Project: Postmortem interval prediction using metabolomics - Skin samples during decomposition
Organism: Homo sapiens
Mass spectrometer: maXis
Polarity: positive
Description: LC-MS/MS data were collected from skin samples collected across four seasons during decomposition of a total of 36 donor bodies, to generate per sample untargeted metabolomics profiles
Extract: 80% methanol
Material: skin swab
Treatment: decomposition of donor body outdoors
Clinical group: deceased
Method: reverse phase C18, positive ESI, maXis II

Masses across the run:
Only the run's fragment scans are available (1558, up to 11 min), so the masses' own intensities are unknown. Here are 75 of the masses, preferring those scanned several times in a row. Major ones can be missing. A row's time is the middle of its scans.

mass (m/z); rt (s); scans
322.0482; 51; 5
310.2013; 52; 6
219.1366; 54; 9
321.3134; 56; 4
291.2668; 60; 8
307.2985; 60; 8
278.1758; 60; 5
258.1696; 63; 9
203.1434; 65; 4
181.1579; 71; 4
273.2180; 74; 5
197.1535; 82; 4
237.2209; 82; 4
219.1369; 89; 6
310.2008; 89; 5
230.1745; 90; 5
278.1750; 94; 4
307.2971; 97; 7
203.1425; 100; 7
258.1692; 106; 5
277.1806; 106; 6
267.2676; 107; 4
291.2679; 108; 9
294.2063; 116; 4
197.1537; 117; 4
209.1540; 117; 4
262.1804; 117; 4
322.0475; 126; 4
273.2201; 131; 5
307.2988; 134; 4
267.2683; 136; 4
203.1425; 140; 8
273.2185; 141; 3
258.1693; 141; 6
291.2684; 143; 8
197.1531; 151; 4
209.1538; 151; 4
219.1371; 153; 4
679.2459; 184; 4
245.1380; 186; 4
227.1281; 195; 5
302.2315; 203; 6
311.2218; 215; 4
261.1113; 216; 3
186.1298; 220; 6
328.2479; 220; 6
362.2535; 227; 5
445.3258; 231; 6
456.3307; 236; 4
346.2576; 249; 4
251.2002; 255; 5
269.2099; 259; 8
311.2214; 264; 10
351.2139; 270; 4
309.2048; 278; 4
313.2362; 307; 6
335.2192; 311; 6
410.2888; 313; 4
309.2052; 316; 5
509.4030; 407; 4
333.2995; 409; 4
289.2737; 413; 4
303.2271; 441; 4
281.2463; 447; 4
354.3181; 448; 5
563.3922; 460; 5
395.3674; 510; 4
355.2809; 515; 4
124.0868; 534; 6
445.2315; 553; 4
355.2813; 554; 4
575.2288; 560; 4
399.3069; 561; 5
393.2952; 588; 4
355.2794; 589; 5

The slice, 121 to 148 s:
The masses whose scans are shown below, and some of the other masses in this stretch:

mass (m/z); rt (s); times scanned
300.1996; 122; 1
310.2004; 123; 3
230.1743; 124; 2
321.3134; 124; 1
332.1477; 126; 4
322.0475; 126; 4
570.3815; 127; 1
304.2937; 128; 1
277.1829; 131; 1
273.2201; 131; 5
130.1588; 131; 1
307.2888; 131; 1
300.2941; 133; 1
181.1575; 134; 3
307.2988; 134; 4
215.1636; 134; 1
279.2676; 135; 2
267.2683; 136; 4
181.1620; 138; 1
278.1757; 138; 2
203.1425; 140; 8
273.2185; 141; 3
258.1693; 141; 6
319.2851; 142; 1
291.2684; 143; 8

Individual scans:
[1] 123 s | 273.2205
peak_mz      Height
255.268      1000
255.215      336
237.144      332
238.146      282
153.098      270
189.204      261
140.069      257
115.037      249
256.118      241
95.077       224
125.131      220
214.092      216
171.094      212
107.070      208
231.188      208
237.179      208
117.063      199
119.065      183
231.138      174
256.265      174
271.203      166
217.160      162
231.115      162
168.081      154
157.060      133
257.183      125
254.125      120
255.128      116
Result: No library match. Formula: undetermined. Losses from the precursor: C4H8 to 217.160. Fragments with one fitting formula: 125.131 C9H17+.

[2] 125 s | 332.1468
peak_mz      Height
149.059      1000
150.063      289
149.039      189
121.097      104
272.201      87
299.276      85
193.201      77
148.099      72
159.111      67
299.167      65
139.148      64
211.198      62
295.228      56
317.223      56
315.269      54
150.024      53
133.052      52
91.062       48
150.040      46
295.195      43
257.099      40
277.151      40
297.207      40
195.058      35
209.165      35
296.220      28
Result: C18H22NO5+; most likely C18H18O5 as [M+NH4]+. No structure assigned. This scan alone may not settle the call.
Assigned peaks:
- 149.059 C9H9O2+ (loss of C9H13NO3)
Chance of each structure for C18H18O5 [M+NH4]+:
- 0.32 Diethylene glycol dibenzoate, O=C(OCCOCCOC(=O)c1ccccc1)c1ccccc1
- 0.68 none of these

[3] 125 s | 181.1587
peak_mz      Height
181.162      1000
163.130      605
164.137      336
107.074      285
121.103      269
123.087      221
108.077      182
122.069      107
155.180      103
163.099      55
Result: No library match. Formula: undetermined. Fragments with one fitting formula: 121.103 C9H13+.

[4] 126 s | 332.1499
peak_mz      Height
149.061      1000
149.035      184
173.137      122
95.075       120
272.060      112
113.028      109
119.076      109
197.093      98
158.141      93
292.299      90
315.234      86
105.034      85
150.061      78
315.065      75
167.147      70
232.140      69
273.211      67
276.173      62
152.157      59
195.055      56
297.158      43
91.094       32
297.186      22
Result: Ion formula probably C18H22NO5+. This scan alone may not settle the call.
Assigned peaks:
- 149.061 C9H9O2+ (loss of C9H13NO3)
- 105.034 C7H5O+

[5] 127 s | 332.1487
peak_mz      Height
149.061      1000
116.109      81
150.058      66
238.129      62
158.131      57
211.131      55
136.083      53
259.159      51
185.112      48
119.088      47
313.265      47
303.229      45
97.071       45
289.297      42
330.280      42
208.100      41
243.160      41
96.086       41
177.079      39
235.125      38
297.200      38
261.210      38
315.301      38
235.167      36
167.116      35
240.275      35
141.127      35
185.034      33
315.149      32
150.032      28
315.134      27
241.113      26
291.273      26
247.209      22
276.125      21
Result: Ion formula probably C18H22NO5+.
Assigned peaks:
- 149.061 C9H9O2+ (loss of C9H13NO3)

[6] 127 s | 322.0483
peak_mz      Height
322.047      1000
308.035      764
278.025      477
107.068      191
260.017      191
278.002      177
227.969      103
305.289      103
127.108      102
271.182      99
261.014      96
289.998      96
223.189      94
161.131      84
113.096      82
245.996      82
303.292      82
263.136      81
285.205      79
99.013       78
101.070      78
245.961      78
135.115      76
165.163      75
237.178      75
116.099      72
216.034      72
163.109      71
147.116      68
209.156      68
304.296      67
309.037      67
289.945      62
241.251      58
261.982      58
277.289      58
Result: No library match. Formula candidates: C13H12N3O5S+ 0.25. Fragments with one fitting formula: 101.070 C4H9N2O+.

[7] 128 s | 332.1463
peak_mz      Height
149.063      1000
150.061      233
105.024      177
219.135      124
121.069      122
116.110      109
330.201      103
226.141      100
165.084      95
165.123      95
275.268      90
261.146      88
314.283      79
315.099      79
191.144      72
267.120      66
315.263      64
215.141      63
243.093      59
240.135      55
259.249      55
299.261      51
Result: The ion is C18H22NO5+. This scan alone may not settle the call. Some main peaks are unassigned, so the spectrum may be mixed.

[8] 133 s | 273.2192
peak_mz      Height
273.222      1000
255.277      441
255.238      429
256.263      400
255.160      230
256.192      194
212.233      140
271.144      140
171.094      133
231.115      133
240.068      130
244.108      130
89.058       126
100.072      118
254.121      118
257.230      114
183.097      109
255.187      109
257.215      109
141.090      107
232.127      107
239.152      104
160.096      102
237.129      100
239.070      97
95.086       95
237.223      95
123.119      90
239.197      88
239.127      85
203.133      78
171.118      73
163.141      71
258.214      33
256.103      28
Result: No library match. Formula: undetermined. Losses from the precursor: NH3 to 256.192. Fragments with one fitting formula: 95.086 C7H11+.

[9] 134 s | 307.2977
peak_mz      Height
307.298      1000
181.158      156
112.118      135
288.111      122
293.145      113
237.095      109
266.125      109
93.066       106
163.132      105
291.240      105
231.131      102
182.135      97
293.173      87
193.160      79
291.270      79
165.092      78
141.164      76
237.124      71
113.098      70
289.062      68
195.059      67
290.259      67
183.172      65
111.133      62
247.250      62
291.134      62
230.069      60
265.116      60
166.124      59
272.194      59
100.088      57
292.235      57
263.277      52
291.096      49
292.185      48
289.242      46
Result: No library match. Formula: undetermined. Fragments with one fitting formula: 163.132 C8H19O3+, 141.164 C10H21+, 113.098 C7H13O+.

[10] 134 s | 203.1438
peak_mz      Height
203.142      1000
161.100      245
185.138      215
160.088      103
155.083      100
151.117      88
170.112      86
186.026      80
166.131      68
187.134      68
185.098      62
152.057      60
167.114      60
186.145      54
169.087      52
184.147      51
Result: Ion formula probably C14H19O+. This spectrum alone may not be enough to confirm it.

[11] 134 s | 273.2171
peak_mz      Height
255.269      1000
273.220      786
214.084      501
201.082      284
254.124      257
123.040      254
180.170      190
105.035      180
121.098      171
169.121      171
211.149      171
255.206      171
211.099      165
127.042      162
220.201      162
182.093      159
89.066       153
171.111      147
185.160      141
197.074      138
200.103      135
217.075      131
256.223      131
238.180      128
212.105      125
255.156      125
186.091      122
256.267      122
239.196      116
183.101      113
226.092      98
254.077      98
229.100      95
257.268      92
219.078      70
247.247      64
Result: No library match. Formula: undetermined. Losses from the precursor: H2O to 255.206, H2O + NH3 to 238.180.

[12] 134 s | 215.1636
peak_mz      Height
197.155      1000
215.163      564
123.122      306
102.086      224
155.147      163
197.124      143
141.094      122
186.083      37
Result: Ion formula probably C12H23O3+. May be an in-source fragment.
Assigned peaks:
- 215.163 precursor
- 197.155 C12H21O2+ (loss of H2O)

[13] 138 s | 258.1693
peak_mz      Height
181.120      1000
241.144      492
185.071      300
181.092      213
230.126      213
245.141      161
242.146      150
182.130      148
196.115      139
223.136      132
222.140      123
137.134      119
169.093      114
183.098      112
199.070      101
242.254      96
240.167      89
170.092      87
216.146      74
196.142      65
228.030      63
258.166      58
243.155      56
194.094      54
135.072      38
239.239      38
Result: Ion formula probably C13H24NO4+. Some main peaks are unassigned, so the spectrum may be mixed.

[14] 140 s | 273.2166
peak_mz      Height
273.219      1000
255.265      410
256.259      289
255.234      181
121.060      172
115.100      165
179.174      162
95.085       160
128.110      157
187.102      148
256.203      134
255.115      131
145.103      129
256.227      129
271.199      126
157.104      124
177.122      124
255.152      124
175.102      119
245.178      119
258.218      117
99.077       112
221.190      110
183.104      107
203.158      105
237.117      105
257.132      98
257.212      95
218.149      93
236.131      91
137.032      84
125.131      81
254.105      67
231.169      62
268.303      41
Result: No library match. Formula: undetermined. Losses from the precursor: C3H6 to 231.169. Fragments with one fitting formula: 125.131 C9H17+.

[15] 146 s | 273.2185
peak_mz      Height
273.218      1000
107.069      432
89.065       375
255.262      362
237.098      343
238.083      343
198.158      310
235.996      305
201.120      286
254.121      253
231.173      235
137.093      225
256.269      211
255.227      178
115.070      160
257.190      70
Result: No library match. Formula: undetermined. Losses from the precursor: C3H6 to 231.173. Fragments with one fitting formula: 107.069 C4H11O3+.

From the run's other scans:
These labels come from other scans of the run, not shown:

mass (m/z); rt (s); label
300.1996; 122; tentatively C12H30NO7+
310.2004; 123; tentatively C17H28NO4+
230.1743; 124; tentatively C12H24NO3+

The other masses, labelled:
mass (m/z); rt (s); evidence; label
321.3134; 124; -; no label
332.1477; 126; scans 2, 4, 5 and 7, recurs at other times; probably C18H18O5 [M+NH4]+ (perhaps background, or a peak's tail)
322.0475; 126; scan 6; no label
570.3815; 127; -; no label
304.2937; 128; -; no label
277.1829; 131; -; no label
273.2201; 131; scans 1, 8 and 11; no label
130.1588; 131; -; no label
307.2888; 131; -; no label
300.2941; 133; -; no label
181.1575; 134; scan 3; no label
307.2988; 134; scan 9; no label
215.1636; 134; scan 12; tentatively C12H23O3+
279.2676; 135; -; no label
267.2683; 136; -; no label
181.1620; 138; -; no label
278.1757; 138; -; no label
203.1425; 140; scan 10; tentatively C14H19O+
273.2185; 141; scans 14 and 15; no label
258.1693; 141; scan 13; tentatively C13H24NO4+ (the spectrum may be mixed)
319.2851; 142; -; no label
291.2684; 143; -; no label